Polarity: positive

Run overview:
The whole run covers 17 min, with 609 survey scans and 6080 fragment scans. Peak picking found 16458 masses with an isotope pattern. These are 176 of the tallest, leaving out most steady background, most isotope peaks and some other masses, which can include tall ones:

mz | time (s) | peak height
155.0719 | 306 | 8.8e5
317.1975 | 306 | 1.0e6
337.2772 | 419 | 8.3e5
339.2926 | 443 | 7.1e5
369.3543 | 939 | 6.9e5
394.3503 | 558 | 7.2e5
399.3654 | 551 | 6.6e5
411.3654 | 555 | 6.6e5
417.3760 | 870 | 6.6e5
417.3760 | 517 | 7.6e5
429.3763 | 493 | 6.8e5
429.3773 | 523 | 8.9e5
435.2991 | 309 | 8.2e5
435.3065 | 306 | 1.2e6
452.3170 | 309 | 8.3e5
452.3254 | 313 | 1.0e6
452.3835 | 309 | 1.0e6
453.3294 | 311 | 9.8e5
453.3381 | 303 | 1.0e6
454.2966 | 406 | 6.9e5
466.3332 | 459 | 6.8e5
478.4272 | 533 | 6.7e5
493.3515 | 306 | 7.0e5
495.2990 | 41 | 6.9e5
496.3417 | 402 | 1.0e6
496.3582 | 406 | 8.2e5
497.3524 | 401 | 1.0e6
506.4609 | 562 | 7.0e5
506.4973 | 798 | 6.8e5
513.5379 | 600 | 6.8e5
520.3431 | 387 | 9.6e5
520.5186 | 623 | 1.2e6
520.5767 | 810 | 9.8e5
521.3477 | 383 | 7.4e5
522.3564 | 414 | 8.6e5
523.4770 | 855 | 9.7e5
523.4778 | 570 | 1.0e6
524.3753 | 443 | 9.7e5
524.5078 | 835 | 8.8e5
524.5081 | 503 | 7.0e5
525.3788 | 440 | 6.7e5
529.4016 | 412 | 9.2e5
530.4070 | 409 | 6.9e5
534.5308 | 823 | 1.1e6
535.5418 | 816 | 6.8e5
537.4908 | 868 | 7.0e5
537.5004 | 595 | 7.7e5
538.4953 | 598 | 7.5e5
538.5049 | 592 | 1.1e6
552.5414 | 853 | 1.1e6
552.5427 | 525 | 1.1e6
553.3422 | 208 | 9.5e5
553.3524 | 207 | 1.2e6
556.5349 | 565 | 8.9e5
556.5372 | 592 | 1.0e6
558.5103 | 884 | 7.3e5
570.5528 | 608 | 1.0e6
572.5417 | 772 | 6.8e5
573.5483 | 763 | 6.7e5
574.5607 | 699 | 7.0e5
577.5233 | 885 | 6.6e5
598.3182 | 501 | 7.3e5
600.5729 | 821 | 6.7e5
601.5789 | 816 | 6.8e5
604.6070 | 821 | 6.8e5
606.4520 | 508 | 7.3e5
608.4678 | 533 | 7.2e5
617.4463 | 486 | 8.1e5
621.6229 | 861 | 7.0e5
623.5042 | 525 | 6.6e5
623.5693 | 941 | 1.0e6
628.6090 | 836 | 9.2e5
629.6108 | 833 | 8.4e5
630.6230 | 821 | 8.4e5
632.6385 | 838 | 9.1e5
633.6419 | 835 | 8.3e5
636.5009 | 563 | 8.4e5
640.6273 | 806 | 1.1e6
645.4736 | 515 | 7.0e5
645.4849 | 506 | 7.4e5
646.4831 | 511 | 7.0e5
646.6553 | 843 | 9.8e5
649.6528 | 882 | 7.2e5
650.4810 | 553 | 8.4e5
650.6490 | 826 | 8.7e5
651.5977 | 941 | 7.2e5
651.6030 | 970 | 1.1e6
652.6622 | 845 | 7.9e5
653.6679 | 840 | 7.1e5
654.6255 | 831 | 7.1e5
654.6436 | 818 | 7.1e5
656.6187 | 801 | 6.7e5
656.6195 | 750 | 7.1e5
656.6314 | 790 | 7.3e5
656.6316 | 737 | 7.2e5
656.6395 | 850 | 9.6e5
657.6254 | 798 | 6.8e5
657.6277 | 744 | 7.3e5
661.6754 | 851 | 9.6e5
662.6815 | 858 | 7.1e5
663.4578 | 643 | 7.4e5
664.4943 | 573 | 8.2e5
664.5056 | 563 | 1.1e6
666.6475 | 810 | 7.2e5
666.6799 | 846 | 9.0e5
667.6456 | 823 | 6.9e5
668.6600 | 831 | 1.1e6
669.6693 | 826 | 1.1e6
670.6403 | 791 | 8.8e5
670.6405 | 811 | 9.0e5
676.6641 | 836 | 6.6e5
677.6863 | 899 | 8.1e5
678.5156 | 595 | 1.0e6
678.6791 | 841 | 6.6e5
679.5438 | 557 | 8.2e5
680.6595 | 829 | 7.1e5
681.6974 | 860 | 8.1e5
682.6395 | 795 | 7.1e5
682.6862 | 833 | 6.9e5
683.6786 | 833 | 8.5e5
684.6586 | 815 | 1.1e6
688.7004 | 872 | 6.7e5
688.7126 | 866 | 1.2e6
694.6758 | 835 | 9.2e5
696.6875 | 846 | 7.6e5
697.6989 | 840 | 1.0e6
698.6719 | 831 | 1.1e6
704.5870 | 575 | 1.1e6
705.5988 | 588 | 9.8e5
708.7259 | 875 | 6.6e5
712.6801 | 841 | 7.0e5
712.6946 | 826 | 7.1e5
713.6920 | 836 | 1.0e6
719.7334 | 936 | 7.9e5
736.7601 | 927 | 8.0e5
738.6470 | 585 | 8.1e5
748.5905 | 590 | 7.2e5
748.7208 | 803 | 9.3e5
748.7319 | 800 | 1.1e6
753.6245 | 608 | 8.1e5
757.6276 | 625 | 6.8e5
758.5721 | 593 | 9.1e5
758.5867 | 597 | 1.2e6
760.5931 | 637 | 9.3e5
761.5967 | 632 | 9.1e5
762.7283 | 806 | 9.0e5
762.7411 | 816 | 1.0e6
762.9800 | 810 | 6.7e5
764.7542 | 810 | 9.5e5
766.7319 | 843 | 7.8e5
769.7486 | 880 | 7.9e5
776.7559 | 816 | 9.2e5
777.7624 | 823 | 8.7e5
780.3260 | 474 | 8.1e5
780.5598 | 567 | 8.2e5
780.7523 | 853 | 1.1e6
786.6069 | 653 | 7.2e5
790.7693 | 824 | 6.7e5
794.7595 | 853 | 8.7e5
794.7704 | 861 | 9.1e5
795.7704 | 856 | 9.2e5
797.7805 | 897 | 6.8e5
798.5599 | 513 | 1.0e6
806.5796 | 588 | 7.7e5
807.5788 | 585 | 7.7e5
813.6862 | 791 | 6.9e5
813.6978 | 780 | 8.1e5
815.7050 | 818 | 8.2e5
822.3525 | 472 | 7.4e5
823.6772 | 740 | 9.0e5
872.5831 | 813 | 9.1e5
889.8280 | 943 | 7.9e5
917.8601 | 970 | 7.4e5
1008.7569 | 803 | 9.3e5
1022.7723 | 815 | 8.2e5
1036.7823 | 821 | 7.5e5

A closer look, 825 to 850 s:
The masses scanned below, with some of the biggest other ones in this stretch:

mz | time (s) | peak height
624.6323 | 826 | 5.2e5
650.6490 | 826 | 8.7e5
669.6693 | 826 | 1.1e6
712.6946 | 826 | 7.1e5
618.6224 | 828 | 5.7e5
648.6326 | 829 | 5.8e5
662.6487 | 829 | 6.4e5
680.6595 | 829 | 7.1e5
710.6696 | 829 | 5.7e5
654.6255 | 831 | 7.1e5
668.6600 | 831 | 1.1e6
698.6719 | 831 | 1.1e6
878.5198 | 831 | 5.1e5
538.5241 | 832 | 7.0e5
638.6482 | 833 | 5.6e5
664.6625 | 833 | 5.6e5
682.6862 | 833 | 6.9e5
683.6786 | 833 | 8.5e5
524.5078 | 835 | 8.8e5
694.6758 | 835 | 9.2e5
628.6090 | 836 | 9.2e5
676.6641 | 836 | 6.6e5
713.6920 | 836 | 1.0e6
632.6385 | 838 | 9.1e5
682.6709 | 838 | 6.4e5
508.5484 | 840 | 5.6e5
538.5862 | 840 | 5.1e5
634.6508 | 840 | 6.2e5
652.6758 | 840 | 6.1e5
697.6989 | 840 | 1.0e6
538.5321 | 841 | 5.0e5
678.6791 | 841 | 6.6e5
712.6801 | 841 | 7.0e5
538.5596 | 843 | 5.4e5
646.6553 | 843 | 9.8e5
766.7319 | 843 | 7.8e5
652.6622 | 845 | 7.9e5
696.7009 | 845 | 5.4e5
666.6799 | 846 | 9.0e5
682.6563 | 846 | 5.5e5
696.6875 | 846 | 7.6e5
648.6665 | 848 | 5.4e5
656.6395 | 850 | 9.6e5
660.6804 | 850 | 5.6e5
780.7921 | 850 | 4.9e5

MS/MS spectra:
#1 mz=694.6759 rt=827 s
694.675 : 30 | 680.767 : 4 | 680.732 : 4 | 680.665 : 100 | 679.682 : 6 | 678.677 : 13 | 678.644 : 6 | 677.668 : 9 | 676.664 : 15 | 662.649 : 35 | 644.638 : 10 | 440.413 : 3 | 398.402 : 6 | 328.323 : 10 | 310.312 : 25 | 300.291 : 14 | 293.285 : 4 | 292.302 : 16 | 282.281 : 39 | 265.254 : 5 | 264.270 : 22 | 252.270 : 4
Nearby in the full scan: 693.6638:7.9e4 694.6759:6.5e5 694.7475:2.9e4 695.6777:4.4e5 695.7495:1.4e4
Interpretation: Best ion formula, uncertain: C44H88NO4+. Confidence 0.89. Likely class: Sphingolipids.
Peaks: 252.270: C17H34N+; 264.270: C18H34N+; 265.254: C18H33O+; 282.281: C18H36NO+; 292.302: C20H38N+; 300.291: C18H38NO2+; 310.312: C20H40NO+; 328.323: C20H42NO2+; 398.402: C25H52NO2+; 644.638: C43H82NO2+; 662.649: C43H84NO3+; 676.664: C44H86NO3+; 678.644: C43H84NO4+; 694.675: C44H88NO4+ precursor

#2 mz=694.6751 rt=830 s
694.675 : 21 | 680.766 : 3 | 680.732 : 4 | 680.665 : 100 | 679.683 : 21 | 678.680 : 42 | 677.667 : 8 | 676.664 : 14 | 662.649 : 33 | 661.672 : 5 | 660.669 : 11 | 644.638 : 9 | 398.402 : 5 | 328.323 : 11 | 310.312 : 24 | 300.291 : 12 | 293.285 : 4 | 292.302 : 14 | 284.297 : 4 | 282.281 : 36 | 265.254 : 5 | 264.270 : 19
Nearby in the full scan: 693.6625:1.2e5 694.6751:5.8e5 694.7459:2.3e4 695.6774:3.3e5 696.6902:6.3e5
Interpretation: Best ion formula, uncertain: C44H88NO4+.

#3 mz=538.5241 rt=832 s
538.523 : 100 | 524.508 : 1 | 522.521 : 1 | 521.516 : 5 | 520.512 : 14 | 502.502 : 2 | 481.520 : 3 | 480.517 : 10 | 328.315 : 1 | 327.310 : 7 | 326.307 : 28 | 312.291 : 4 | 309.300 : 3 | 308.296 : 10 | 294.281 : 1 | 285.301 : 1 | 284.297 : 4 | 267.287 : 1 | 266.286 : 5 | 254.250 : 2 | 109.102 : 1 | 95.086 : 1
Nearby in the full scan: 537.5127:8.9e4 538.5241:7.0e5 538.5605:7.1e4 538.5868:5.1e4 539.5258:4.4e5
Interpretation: Likely formula C34H69NO4 ([M+H-H2O]+, ion C34H68NO3+). Confidence 0.96. Likely class: Sphingolipids.
Peaks: 95.086: C7H11+; 109.102: C8H13+; 254.250: C16H32NO+; 266.286: C18H36N+; 284.297: C18H38NO+; 294.281: C19H36NO+; 308.296: C20H38NO+; 312.291: C19H38NO2+; 326.307: C20H40NO2+; 480.517: C32H66NO+; 502.502: C34H64NO+; 520.512: C34H66NO2+; 524.508: C33H66NO3+; 538.523: C34H68NO3+ precursor

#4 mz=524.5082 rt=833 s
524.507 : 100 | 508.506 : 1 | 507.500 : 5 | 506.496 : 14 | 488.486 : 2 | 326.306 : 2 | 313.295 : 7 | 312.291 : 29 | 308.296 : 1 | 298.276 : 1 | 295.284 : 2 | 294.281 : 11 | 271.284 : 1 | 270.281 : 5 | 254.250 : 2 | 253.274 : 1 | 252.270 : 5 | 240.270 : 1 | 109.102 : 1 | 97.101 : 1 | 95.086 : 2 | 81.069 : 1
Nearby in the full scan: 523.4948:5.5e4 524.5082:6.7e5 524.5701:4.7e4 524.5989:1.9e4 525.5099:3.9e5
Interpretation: Likely formula C33H67NO4 ([M+H-H2O]+, ion C33H66NO3+). Confidence 0.84.
Peaks: 95.086: C7H11+; 109.102: C8H13+; 252.270: C17H34N+; 254.250: C16H32NO+; 270.281: C17H36NO+; 294.281: C19H36NO+; 298.276: C18H36NO2+; 312.291: C19H38NO2+; 326.306: C20H40NO2+; 488.486: C33H62NO+; 506.496: C33H64NO2+; 524.507: C33H66NO3+ precursor

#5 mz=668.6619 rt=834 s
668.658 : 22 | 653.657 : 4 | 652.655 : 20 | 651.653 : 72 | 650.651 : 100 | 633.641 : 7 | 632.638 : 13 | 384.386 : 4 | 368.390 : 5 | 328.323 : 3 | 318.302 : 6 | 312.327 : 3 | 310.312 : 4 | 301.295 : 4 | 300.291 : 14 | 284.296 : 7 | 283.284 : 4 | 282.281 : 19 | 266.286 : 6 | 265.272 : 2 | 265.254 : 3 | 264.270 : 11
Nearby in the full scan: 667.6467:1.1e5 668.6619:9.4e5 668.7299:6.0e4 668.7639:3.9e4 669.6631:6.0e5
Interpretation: Likely the lipid Cer 42:0;O3 (C42H85NO4, [M+H]+). Confidence 0.75.
Peaks: 264.270: C18H34N+; 266.286: C18H36N+; 282.281: C18H36NO+; 284.296: C18H38NO+; 300.291: C18H38NO2+; 318.302: C18H40NO3+; 368.390: C24H50NO+; 384.386: C24H50NO2+; 632.638: C42H82NO2+; 650.651: C42H84NO3+; 668.658: C42H86NO4+ precursor

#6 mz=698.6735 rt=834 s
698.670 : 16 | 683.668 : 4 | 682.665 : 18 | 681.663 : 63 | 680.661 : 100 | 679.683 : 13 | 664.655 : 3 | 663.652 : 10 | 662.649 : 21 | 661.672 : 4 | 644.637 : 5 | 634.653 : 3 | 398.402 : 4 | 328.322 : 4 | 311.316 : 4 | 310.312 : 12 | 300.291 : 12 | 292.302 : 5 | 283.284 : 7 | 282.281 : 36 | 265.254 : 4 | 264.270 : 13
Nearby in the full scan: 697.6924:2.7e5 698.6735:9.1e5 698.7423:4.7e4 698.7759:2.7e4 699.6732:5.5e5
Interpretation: Likely formula C43H87NO5 ([M+H]+, ion C43H88NO5+). Confidence 0.98. Likely class: Sphingolipids.
Peaks: 264.270: C18H34N+; 265.254: C18H33O+; 282.281: C18H36NO+; 292.302: C20H38N+; 300.291: C18H38NO2+; 310.312: C20H40NO+; 328.322: C20H42NO2+; 644.637: C43H82NO2+; 662.649: C43H84NO3+; 680.661: C43H86NO4+; 698.670: C43H88NO5+ precursor

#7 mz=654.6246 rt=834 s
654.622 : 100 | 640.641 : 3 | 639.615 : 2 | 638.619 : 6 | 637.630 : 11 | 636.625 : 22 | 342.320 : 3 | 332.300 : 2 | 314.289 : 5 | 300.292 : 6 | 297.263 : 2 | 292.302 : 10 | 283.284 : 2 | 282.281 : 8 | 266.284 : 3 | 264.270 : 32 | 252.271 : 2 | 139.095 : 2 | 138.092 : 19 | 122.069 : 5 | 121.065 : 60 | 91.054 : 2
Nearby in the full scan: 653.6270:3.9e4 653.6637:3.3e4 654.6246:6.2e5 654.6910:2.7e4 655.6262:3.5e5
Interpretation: Best ion formula, uncertain: C42H81NNaO2+. This ion alone may not settle the call. Confidence 0.71.
Peaks: 121.065: C8H9O+; 138.092: C8H12NO+; 264.270: C18H34N+; 266.284: C18H36N+; 282.281: C18H36NO+; 292.302: C20H38N+; 300.292: C18H38NO2+; 654.622: C42H81NNaO2+ precursor

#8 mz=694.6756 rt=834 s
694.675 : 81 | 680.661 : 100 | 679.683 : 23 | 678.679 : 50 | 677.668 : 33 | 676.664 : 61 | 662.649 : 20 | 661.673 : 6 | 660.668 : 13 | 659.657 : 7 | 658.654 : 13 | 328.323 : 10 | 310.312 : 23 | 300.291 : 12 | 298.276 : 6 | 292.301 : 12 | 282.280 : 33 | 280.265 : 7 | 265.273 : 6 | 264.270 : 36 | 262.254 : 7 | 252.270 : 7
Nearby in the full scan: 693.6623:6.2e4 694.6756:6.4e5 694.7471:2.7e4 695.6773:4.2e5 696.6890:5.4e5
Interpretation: Likely formula C44H87NO4 ([M+H]+, ion C44H88NO4+). Confidence 0.89. Likely class: Sphingolipids.
Peaks: 252.270: C17H34N+; 262.254: C18H32N+; 264.270: C18H34N+; 280.265: C18H34NO+; 282.280: C18H36NO+; 292.301: C20H38N+; 298.276: C18H36NO2+; 300.291: C18H38NO2+; 310.312: C20H40NO+; 328.323: C20H42NO2+; 658.654: C44H84NO2+; 662.649: C43H84NO3+; 676.664: C44H86NO3+; 680.661: C43H86NO4+; 694.675: C44H88NO4+ precursor

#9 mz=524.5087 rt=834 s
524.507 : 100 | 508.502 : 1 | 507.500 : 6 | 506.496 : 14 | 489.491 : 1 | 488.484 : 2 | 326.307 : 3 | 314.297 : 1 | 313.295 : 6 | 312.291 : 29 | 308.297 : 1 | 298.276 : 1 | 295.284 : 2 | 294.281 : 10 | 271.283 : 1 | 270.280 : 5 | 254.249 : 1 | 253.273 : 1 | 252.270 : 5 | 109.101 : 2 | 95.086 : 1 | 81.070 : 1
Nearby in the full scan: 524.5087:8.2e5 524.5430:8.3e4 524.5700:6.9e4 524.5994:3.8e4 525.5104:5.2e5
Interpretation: Likely formula C33H67NO4 ([M+H-H2O]+, ion C33H66NO3+). Confidence 0.84.
Peaks: 95.086: C7H11+; 109.101: C8H13+; 252.270: C17H34N+; 254.249: C16H32NO+; 270.280: C17H36NO+; 294.281: C19H36NO+; 298.276: C18H36NO2+; 312.291: C19H38NO2+; 326.307: C20H40NO2+; 488.484: C33H62NO+; 506.496: C33H64NO2+; 524.507: C33H66NO3+ precursor

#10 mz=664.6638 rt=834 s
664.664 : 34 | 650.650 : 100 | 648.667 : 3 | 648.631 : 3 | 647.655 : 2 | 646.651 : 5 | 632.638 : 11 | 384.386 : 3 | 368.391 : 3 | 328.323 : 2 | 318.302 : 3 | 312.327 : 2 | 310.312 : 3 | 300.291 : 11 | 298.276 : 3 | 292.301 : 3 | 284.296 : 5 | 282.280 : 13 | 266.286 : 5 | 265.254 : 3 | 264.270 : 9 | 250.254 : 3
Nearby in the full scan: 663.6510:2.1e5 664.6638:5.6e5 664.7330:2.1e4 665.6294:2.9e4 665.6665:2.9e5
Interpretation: Best ion formula, uncertain: C43H86NO3+. Confidence 0.83. Likely class: Sphingolipids.
Peaks: 264.270: C18H34N+; 266.286: C18H36N+; 282.280: C18H36NO+; 284.296: C18H38NO+; 300.291: C18H38NO2+; 632.638: C42H82NO2+; 646.651: C43H84NO2+; 650.650: C42H84NO3+; 664.664: C43H86NO3+ precursor

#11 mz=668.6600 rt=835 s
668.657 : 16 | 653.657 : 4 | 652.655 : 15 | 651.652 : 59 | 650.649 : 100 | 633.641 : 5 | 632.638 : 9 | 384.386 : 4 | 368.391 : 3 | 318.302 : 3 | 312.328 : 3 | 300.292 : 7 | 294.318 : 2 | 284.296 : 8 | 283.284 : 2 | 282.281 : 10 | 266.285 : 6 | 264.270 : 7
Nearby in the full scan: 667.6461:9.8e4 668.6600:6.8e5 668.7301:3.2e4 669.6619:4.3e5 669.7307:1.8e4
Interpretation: Likely the lipid Cer 42:0;O3 (C42H85NO4, [M+H]+). Confidence 0.74.
Peaks: 264.270: C18H34N+; 266.285: C18H36N+; 282.281: C18H36NO+; 284.296: C18H38NO+; 300.292: C18H38NO2+; 384.386: C24H50NO2+; 632.638: C42H82NO2+; 650.649: C42H84NO3+; 668.657: C42H86NO4+ precursor

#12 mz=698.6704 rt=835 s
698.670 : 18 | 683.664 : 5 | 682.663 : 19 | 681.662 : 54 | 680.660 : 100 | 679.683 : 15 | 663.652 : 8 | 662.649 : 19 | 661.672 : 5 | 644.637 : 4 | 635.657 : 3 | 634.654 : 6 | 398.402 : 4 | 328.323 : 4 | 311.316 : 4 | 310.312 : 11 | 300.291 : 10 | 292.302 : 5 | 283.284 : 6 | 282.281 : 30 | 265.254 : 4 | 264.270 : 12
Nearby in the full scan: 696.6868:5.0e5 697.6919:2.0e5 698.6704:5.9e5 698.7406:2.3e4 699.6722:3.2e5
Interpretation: Likely formula C43H87NO5 ([M+H]+, ion C43H88NO5+). Confidence 0.98. Likely class: Sphingolipids.
Peaks: 264.270: C18H34N+; 282.281: C18H36NO+; 292.302: C20H38N+; 300.291: C18H38NO2+; 310.312: C20H40NO+; 328.323: C20H42NO2+; 634.654: C42H84NO2+; 644.637: C43H82NO2+; 662.649: C43H84NO3+; 680.660: C43H86NO4+; 698.670: C43H88NO5+ precursor

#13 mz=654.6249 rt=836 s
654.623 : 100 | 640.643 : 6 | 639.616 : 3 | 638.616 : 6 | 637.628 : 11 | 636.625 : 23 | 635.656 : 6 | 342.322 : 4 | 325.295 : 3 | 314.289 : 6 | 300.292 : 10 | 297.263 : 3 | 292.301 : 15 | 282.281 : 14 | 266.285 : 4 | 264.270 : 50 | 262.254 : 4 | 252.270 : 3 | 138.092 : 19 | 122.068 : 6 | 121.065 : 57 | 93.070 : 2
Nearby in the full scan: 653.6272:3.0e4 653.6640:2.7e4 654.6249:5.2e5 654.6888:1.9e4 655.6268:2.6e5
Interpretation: Best ion formula, uncertain: C42H81NNaO2+. This ion alone may not settle the call. Confidence 0.50.
Peaks: 93.070: C7H9+; 121.065: C8H9O+; 138.092: C8H12NO+; 252.270: C17H34N+; 262.254: C18H32N+; 264.270: C18H34N+; 266.285: C18H36N+; 282.281: C18H36NO+; 292.301: C20H38N+; 300.292: C18H38NO2+; 654.623: C42H81NNaO2+ precursor

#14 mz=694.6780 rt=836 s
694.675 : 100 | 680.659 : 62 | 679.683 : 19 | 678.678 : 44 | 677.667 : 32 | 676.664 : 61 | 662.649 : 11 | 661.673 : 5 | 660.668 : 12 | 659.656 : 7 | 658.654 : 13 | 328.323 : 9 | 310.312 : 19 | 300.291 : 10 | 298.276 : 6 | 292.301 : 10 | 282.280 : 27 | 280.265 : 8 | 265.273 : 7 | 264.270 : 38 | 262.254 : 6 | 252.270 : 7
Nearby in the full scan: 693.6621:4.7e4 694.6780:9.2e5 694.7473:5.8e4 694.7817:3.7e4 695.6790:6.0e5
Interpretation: Likely formula C44H87NO4 ([M+H]+, ion C44H88NO4+). Confidence 0.89. Likely class: Sphingolipids.
Peaks: 252.270: C17H34N+; 262.254: C18H32N+; 264.270: C18H34N+; 280.265: C18H34NO+; 282.280: C18H36NO+; 292.301: C20H38N+; 298.276: C18H36NO2+; 300.291: C18H38NO2+; 310.312: C20H40NO+; 328.323: C20H42NO2+; 658.654: C44H84NO2+; 662.649: C43H84NO3+; 676.664: C44H86NO3+; 680.659: C43H86NO4+; 694.675: C44H88NO4+ precursor

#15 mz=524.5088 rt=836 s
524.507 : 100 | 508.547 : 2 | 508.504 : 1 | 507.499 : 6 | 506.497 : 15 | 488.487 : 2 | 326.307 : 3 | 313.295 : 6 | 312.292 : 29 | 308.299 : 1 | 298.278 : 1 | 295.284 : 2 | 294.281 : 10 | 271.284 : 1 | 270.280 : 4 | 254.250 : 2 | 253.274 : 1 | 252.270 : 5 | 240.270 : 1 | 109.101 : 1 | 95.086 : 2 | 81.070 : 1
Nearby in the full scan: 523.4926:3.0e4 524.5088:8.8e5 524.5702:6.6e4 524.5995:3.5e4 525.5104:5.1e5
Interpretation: Likely formula C33H67NO4 ([M+H-H2O]+, ion C33H66NO3+). Confidence 0.84.
Peaks: 95.086: C7H11+; 252.270: C17H34N+; 254.250: C16H32NO+; 270.280: C17H36NO+; 294.281: C19H36NO+; 312.292: C19H38NO2+; 326.307: C20H40NO2+; 488.487: C33H62NO+; 506.497: C33H64NO2+; 524.507: C33H66NO3+ precursor

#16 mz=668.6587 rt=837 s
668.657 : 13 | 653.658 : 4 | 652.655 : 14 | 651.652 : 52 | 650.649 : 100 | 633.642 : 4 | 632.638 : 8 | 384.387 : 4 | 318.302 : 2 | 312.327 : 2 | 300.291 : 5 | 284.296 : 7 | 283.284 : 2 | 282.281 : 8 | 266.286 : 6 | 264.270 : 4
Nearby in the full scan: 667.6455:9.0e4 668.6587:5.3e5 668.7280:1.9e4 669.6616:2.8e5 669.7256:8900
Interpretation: Likely the lipid Cer 42:0;O3 (C42H85NO4, [M+H]+). Confidence 0.74.
Peaks: 264.270: C18H34N+; 266.286: C18H36N+; 282.281: C18H36NO+; 284.296: C18H38NO+; 300.291: C18H38NO2+; 632.638: C42H82NO2+; 650.649: C42H84NO3+; 668.657: C42H86NO4+ precursor

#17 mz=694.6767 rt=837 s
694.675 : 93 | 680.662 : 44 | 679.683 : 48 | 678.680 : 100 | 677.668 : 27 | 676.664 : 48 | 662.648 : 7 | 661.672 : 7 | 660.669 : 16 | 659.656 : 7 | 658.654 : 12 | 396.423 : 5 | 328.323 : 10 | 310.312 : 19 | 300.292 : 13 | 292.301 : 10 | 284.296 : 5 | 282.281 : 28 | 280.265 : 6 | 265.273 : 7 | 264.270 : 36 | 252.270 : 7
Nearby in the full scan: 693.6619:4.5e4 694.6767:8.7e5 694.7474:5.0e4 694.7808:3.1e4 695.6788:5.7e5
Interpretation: Best ion formula, uncertain: C44H88NO4+. Confidence 0.89. Likely class: Sphingolipids.
Peaks: 252.270: C17H34N+; 264.270: C18H34N+; 280.265: C18H34NO+; 282.281: C18H36NO+; 284.296: C18H38NO+; 292.301: C20H38N+; 300.292: C18H38NO2+; 310.312: C20H40NO+; 328.323: C20H42NO2+; 396.423: C26H54NO+; 658.654: C44H84NO2+; 662.648: C43H84NO3+; 676.664: C44H86NO3+; 680.662: C43H86NO4+; 694.675: C44H88NO4+ precursor

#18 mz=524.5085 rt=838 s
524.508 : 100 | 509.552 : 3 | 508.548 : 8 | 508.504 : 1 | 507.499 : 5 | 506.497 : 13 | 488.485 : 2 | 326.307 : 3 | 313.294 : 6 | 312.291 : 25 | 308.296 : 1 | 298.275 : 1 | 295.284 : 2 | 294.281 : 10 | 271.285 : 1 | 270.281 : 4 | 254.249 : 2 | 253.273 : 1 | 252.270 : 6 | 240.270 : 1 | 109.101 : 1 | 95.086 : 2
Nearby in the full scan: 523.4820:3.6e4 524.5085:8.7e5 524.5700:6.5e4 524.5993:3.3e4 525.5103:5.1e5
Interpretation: Likely formula C33H67NO4 ([M+H-H2O]+, ion C33H66NO3+). Confidence 0.84.
Peaks: 95.086: C7H11+; 109.101: C8H13+; 252.270: C17H34N+; 254.249: C16H32NO+; 270.281: C17H36NO+; 294.281: C19H36NO+; 298.275: C18H36NO2+; 312.291: C19H38NO2+; 326.307: C20H40NO2+; 488.485: C33H62NO+; 506.497: C33H64NO2+; 524.508: C33H66NO3+ precursor

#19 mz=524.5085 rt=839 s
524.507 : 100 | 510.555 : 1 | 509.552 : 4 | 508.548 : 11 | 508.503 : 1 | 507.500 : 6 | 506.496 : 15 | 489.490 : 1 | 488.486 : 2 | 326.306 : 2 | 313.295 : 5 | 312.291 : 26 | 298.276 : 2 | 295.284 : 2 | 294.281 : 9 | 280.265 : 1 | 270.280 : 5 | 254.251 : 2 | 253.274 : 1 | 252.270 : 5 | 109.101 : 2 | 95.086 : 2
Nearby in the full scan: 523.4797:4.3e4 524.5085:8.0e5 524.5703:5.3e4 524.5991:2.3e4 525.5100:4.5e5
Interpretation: Likely formula C33H67NO4 ([M+H-H2O]+, ion C33H66NO3+). Confidence 0.84.
Peaks: 95.086: C7H11+; 109.101: C8H13+; 252.270: C17H34N+; 270.280: C17H36NO+; 294.281: C19H36NO+; 298.276: C18H36NO2+; 312.291: C19H38NO2+; 326.306: C20H40NO2+; 488.486: C33H62NO+; 506.496: C33H64NO2+; 524.507: C33H66NO3+ precursor

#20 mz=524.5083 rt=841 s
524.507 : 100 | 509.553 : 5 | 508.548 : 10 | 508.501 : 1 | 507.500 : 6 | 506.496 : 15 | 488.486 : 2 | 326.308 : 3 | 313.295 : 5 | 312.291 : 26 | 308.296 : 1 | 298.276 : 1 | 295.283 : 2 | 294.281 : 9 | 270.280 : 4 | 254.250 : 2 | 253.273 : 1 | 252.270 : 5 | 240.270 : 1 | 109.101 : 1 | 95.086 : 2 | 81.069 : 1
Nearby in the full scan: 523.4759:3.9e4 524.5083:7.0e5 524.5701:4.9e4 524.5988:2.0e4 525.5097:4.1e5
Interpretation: Likely formula C33H67NO4 ([M+H-H2O]+, ion C33H66NO3+). Confidence 0.84.
Peaks: 95.086: C7H11+; 109.101: C8H13+; 252.270: C17H34N+; 254.250: C16H32NO+; 270.280: C17H36NO+; 294.281: C19H36NO+; 298.276: C18H36NO2+; 312.291: C19H38NO2+; 326.308: C20H40NO2+; 488.486: C33H62NO+; 506.496: C33H64NO2+; 524.507: C33H66NO3+ precursor

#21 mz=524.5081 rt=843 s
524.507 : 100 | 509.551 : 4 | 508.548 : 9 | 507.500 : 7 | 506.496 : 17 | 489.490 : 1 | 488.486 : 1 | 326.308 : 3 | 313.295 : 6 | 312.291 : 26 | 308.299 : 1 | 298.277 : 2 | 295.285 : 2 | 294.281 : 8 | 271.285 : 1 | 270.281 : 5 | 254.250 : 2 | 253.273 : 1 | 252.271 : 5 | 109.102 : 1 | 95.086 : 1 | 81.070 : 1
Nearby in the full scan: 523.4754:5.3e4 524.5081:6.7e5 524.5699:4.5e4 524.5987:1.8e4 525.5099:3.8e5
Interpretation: Likely formula C33H67NO4 ([M+H-H2O]+, ion C33H66NO3+). Confidence 0.84.
Peaks: 81.070: C6H9+; 95.086: C7H11+; 109.102: C8H13+; 252.271: C17H34N+; 254.250: C16H32NO+; 270.281: C17H36NO+; 294.281: C19H36NO+; 312.291: C19H38NO2+; 326.308: C20H40NO2+; 488.486: C33H62NO+; 506.496: C33H64NO2+; 524.507: C33H66NO3+ precursor

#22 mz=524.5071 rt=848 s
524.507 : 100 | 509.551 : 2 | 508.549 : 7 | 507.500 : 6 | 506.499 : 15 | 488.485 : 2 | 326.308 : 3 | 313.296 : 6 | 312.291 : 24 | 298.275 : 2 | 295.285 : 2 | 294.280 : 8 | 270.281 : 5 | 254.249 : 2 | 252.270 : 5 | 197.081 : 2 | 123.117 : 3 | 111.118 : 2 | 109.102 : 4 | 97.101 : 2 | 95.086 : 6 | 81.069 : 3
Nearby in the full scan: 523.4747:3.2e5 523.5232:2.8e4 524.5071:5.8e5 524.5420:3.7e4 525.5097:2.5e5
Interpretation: Likely formula C33H67NO4 ([M+H-H2O]+, ion C33H66NO3+). Confidence 0.83.
Peaks: 81.069: C6H9+; 95.086: C7H11+; 97.101: C7H13+; 109.102: C8H13+; 111.118: C8H15+; 123.117: C9H15+; 252.270: C17H34N+; 254.249: C16H32NO+; 270.281: C17H36NO+; 294.280: C19H36NO+; 298.275: C18H36NO2+; 312.291: C19H38NO2+; 326.308: C20H40NO2+; 488.485: C33H62NO+; 524.507: C33H66NO3+ precursor

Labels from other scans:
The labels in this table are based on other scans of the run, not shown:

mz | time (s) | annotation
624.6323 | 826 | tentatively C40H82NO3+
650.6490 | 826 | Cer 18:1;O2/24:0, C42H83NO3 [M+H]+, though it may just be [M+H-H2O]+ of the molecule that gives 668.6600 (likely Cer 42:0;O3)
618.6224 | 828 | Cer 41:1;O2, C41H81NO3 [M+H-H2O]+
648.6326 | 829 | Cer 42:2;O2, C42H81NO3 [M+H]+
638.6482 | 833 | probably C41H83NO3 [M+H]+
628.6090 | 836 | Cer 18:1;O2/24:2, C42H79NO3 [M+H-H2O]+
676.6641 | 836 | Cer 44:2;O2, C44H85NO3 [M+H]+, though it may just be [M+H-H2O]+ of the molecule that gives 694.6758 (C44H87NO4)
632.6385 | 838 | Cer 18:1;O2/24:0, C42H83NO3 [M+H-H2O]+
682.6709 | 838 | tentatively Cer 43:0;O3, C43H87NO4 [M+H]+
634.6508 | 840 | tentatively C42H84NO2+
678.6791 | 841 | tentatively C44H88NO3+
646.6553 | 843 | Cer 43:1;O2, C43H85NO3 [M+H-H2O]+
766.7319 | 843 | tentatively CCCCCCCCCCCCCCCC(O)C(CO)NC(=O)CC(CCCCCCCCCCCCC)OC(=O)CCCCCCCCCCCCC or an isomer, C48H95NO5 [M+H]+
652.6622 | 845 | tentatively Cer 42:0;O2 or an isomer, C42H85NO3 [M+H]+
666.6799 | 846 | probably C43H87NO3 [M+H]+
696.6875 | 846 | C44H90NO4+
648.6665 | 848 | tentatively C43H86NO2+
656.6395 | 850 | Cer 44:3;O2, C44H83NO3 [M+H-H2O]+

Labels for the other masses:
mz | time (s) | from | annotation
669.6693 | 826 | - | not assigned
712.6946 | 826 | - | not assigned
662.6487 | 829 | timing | probably [M+H-2H2O]+ of the molecule that gives 698.6719 (C43H87NO5)
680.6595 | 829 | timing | probably [M+H-H2O]+ of the molecule that gives 698.6719 (C43H87NO5)
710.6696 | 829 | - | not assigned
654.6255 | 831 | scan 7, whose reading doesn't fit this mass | not assigned
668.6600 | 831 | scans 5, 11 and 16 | likely Cer 42:0;O3, C42H85NO4 [M+H]+
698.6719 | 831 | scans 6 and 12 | probably C43H87NO5 [M+H]+
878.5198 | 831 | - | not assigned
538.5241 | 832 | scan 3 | probably C34H69NO4 [M+H-H2O]+
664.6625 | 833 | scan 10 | tentatively C43H86NO3+
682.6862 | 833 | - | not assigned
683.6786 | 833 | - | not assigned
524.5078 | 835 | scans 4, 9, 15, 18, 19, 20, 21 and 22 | probably C33H67NO4 [M+H-H2O]+
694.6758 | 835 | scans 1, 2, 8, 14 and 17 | probably C44H87NO4 [M+H]+
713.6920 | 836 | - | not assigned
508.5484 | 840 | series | likely a PEG-type polymer or detergent, one of a series 44.026 Da apart in neutral mass
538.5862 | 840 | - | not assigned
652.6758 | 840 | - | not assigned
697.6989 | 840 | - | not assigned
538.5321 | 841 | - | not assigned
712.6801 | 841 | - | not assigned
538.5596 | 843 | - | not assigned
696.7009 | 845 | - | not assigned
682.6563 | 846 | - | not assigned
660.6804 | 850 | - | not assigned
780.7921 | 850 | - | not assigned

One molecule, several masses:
- At 831 s, 3 masses probably come from one molecule, C43H87NO5: 698.6719 [M+H]+, 680.6595 [M+H-H2O]+ and 662.6487 [M+H-2H2O]+.